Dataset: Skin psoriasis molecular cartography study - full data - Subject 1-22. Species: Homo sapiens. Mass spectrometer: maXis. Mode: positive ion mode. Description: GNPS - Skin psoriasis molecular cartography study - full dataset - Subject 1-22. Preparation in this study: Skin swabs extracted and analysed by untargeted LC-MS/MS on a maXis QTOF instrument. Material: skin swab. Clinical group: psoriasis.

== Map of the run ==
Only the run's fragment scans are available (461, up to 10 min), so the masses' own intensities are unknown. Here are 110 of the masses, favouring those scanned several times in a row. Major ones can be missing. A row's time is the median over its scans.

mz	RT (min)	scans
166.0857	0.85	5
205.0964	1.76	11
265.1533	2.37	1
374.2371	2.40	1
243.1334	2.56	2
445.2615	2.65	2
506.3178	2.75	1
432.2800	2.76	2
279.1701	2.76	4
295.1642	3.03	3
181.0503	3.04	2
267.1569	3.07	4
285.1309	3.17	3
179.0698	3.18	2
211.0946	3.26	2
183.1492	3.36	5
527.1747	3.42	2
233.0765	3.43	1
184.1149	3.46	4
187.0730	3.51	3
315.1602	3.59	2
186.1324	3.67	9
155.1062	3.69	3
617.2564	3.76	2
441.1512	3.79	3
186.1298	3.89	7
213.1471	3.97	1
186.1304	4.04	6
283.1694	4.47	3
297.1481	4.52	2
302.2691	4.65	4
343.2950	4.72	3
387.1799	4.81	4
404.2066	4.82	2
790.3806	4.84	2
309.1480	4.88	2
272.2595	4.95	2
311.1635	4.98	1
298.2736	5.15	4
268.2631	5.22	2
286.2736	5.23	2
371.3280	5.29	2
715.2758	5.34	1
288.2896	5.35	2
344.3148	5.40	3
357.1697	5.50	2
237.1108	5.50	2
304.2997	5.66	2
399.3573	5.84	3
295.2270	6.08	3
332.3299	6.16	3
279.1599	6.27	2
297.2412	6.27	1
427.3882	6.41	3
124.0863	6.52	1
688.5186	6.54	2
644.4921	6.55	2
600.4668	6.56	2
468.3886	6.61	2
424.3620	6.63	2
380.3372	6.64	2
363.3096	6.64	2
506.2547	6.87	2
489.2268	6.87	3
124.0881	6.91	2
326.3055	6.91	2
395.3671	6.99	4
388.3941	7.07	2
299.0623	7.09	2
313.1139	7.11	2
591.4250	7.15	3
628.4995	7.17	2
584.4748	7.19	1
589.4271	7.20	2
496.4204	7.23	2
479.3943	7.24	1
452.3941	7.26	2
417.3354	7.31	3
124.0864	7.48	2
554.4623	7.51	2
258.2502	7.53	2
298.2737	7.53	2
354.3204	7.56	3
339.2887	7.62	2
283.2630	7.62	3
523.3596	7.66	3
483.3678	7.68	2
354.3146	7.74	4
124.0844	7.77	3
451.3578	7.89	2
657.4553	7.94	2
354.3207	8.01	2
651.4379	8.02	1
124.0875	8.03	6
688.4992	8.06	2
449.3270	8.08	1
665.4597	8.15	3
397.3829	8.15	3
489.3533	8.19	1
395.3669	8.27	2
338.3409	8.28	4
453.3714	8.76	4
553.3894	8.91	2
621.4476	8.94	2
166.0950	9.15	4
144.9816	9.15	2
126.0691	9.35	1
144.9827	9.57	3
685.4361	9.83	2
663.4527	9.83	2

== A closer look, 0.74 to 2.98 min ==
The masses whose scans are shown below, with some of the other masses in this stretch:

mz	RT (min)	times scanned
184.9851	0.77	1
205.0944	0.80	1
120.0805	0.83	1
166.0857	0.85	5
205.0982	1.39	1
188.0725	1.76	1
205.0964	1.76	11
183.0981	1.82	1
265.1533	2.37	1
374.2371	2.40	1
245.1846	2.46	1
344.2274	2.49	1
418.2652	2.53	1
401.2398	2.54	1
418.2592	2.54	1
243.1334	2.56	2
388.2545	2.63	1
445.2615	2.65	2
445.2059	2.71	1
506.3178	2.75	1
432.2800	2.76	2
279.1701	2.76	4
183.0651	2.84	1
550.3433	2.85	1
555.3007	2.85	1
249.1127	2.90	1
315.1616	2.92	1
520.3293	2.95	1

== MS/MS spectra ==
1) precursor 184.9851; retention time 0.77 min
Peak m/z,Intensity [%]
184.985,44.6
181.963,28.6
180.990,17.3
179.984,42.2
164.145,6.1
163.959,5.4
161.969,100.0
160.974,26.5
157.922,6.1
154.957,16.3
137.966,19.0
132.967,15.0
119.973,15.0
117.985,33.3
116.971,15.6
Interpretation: Likely inorganic or metal-containing ion. This scan alone may not settle the call. Confidence 0.74.

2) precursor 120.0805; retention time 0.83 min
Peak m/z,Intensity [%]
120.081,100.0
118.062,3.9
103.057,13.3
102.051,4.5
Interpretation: The ion is C8H10N+. This scan alone may not settle the call.

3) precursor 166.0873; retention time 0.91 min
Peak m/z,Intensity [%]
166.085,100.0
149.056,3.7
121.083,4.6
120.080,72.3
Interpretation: Ion formula probably C9H12NO2+. This scan alone may not settle the call. Confidence 0.67.
Possible structures (probability): Cinnamic acid, O=C(O)C=Cc1ccccc1 as [M+NH4]+, p=16%; Phenylalanine, NC(Cc1ccccc1)C(=O)O as [M+H]+, p=4%; none of these, p=80%
Peaks: 120.080 = C8H10N+ loss of CH2O2; 166.085 = C9H12NO2+ precursor

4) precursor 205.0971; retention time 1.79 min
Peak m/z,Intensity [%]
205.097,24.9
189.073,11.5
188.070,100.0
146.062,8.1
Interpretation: [M+H]+ of C11H12N2O2; best candidate, uncertain: Tryptophan, NC(Cc1c[nH]c2ccccc12)C(=O)O. Confidence 0.68. Class: Indoles and derivatives. This scan alone may not settle the call.
Possible structures for C11H12N2O2 [M+H]+ (probability): Tryptophan, NC(Cc1c[nH]c2ccccc12)C(=O)O, p=68%; 2-(1H-indol-3-ylmethylamino)acetic acid, O=C(O)CNCc1c[nH]c2ccccc12, p=4%; none of these, p=28%
Peaks: 188.070 = C11H10NO2+ loss of NH3; 205.097 = C11H13N2O2+ precursor

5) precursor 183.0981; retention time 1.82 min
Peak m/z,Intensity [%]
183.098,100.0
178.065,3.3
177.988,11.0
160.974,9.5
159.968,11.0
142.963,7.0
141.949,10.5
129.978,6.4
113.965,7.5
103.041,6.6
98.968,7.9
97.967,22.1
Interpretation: Ion formula probably C6H11N6O+. This scan alone may not settle the call.

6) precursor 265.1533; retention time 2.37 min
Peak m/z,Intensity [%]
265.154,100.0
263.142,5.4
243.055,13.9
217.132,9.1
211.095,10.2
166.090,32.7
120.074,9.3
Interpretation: Ion formula probably C14H21N2O3+. This scan alone may not settle the call.

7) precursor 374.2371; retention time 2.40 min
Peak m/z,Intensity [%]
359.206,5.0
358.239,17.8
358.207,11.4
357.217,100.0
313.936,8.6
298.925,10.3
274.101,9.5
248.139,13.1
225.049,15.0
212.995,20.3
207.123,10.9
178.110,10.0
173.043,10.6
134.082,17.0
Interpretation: The ion is C15H36NO9+. This scan alone may not settle the call. Some main peaks are unassigned, so the spectrum may be mixed.

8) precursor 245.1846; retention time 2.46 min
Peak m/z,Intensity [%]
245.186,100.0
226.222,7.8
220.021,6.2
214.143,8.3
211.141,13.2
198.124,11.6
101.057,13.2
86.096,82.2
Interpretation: C12H25N2O3+; most likely C12H24N2O3 as [M+H]+. No structure assigned. This scan alone may not settle the call. Confidence 0.79.
Possible structures for C12H24N2O3 [M+H]+ (probability): Leucylleucine, CC(C)CC(N)C(=O)NC(CC(C)C)C(=O)O, p=21%; H-Leu-Ile-OH, CCC(C)C(NC(=O)C(N)CC(C)C)C(=O)O, p=4%; none of these, p=75%
Peaks: 86.096 = C5H12N+ loss of C7H13NO3; 214.143 = C11H20NO3+ loss of CH5N; 245.186 = C12H25N2O3+ precursor

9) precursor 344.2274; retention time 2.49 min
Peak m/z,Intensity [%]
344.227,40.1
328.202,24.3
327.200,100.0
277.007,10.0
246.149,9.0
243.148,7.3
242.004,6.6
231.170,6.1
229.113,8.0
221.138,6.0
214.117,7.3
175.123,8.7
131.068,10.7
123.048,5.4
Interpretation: Best structure, with high confidence: heptaethylene glycol, OCCOCCOCCOCCOCCOCCOCCO (C14H30O8, [M+NH4]+). This scan alone may not settle the call. Confidence 0.91.
Possible structures for C14H30O8 [M+NH4]+ (probability): heptaethylene glycol, OCCOCCOCCOCCOCCOCCOCCO, p=91%; none of these, p=9%
Peaks: 327.200 = C14H31O8+ loss of NH3; 344.227 = C14H34NO8+ precursor

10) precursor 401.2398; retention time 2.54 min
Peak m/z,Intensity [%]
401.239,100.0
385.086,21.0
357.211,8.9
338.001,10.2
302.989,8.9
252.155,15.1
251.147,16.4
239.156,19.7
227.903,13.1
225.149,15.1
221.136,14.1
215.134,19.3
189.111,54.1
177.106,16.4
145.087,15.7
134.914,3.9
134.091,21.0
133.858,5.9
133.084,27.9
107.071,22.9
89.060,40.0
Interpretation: Ion formula probably C17H37O10+. This scan alone may not settle the call.

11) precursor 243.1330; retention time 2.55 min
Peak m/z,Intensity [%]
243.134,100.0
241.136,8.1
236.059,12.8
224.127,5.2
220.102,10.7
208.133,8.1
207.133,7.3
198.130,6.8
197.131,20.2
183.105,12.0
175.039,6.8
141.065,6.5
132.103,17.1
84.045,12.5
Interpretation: C11H19N2O4+; most likely C11H18N2O4 as [M+H]+. No structure assigned.

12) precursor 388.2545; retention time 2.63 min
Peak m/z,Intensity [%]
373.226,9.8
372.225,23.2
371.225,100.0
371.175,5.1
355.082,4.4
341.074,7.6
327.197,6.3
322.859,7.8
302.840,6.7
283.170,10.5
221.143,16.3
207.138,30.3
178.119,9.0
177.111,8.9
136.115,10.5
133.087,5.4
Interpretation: The ion is C16H38NO9+. Confidence 0.97. Class: Organooxygen compounds. This scan alone may not settle the call.
Peaks: 133.087 = C6H13O3+; 207.138 = C13H19O2+; 371.225 = C16H35O9+ loss of NH3; 372.225 = C15H34NO9+ loss of CH4

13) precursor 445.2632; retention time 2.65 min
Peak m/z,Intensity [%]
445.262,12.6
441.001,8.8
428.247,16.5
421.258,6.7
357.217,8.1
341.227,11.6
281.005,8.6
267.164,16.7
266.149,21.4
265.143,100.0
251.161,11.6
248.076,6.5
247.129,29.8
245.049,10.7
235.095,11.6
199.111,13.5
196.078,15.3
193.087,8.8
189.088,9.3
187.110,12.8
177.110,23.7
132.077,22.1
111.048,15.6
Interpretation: Ion formula probably C19H41O11+. This ion alone may not settle the call. Some main peaks are unassigned, so the spectrum may be mixed.

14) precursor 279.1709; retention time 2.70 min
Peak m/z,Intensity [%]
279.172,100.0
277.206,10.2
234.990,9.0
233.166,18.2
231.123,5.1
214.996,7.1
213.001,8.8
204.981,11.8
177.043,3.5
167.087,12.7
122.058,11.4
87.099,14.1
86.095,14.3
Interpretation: The ion is C15H23N2O3+. This scan alone may not settle the call.

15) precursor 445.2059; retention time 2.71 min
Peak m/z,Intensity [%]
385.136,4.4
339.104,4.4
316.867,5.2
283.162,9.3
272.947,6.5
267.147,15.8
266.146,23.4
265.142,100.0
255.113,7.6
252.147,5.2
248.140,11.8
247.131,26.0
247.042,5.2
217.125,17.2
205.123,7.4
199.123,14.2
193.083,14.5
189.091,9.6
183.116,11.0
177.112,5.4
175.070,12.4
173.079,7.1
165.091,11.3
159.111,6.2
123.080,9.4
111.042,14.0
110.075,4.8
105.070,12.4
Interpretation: Tentatively dihydrophaseic acid 4-O-glucoside, CC(C=CC1(O)C2(C)COC1(C)CC(OC1OC(CO)C(O)C(O)C1O)C2)=CC(=O)O or a related isomer (C21H32O10, [M+H]+). Confidence 0.60.
Peaks: 105.070 = C8H9+; 123.080 = C8H11O+; 165.091 = C10H13O2+; 177.112 = C8H17O4+; 183.116 = C14H15+; 189.091 = C12H13O2+; 205.123 = C13H17O2+; 247.131 = C15H19O3+ loss of C6H14O7; 248.140 = C15H20O3+•; 265.142 = C15H21O4+ loss of C6H12O6

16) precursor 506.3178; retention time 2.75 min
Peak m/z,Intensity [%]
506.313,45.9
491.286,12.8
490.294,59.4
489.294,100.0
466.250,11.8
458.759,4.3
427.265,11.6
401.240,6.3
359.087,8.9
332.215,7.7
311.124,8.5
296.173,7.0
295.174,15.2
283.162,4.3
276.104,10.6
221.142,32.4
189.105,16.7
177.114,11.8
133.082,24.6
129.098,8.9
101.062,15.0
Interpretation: The ion is C21H48NO12+. This scan alone may not settle the call.

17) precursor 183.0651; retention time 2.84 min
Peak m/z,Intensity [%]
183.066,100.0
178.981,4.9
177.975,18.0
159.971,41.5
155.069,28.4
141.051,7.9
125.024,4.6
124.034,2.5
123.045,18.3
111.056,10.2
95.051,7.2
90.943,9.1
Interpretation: The ion is C9H11O4+.

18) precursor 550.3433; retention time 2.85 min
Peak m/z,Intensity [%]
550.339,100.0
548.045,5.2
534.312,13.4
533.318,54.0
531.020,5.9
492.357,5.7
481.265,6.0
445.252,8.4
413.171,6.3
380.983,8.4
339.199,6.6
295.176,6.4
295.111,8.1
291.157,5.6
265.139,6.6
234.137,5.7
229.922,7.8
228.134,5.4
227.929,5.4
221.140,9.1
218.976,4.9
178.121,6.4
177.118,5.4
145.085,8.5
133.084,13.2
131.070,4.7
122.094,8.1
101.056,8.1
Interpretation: The ion is C23H52NO13+. This scan alone may not settle the call. Confidence 0.93.
Peaks: 131.070 = C6H11O3+; 145.085 = C7H13O3+; 221.140 = C13H19NO2+•; 291.157 = C17H23O4+; 295.176 = C13H27O7+; 533.318 = C23H49O13+ loss of NH3; 534.312 = C22H48NO13+ loss of CH4; 550.339 = C23H52NO13+ precursor

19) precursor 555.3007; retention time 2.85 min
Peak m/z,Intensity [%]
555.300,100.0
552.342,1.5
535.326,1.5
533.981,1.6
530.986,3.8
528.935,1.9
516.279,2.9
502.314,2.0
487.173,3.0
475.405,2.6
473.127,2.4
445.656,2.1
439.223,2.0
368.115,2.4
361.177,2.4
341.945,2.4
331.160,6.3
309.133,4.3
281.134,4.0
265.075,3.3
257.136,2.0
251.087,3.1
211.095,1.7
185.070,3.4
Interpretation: Ion formula probably C23H48NaO13+. This ion alone may not settle the call.

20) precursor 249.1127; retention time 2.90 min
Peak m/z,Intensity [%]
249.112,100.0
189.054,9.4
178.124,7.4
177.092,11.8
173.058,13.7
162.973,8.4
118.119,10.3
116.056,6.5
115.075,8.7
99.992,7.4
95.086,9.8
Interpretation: The ion is C14H17O4+. This scan alone may not settle the call.

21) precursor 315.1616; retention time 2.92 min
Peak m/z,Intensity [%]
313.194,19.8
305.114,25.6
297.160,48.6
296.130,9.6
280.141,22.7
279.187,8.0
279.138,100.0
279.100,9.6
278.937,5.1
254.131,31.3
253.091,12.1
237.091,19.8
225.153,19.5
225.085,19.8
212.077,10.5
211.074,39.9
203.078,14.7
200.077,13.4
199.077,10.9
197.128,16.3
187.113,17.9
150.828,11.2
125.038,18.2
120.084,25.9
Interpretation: The ion is C19H23O4+. This scan alone may not settle the call. Some main peaks are unassigned, so the spectrum may be mixed.

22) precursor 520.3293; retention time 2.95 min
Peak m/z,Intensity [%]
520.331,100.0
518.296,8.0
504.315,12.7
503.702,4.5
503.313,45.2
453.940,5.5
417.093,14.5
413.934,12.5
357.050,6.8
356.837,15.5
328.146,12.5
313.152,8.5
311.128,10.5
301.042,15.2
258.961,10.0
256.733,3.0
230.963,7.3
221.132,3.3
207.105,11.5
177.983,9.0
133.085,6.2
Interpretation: Ion formula probably C22H50NO12+. This scan alone may not settle the call.

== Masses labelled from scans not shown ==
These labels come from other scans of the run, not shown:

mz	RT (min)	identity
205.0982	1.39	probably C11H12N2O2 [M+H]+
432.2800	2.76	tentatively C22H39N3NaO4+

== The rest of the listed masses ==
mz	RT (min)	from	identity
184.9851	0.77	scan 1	probably an inorganic or metal-containing ion
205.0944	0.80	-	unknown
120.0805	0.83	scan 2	probably C8H10N+
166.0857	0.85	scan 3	tentatively C9H12NO2+
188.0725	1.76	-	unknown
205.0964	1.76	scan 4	tentatively Tryptophan, C11H12N2O2 [M+H]+
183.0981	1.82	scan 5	tentatively C6H11N6O+
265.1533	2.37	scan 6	tentatively C14H21N2O3+
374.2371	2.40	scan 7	probably C15H36NO9+ (the spectrum may be mixed)
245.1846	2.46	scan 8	probably C12H24N2O3 [M+H]+
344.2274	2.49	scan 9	likely heptaethylene glycol, C14H30O8 [M+NH4]+, usually a lab contaminant
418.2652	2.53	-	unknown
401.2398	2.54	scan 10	tentatively C17H37O10+
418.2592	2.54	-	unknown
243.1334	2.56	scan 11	probably C11H18N2O4 [M+H]+
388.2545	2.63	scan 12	probably C16H38NO9+
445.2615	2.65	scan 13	tentatively C19H41O11+ (the spectrum may be mixed)
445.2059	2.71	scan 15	tentatively dihydrophaseic acid 4-O-glucoside or an isomer, C21H32O10 [M+H]+
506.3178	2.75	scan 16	probably C21H48NO12+
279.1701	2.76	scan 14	probably C15H23N2O3+
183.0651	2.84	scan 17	probably C9H11O4+
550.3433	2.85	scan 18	probably C23H52NO13+
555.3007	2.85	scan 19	tentatively C23H48NaO13+
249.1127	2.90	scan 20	probably C14H17O4+
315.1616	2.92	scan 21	probably C19H23O4+ (the spectrum may be mixed)
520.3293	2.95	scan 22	tentatively C22H50NO12+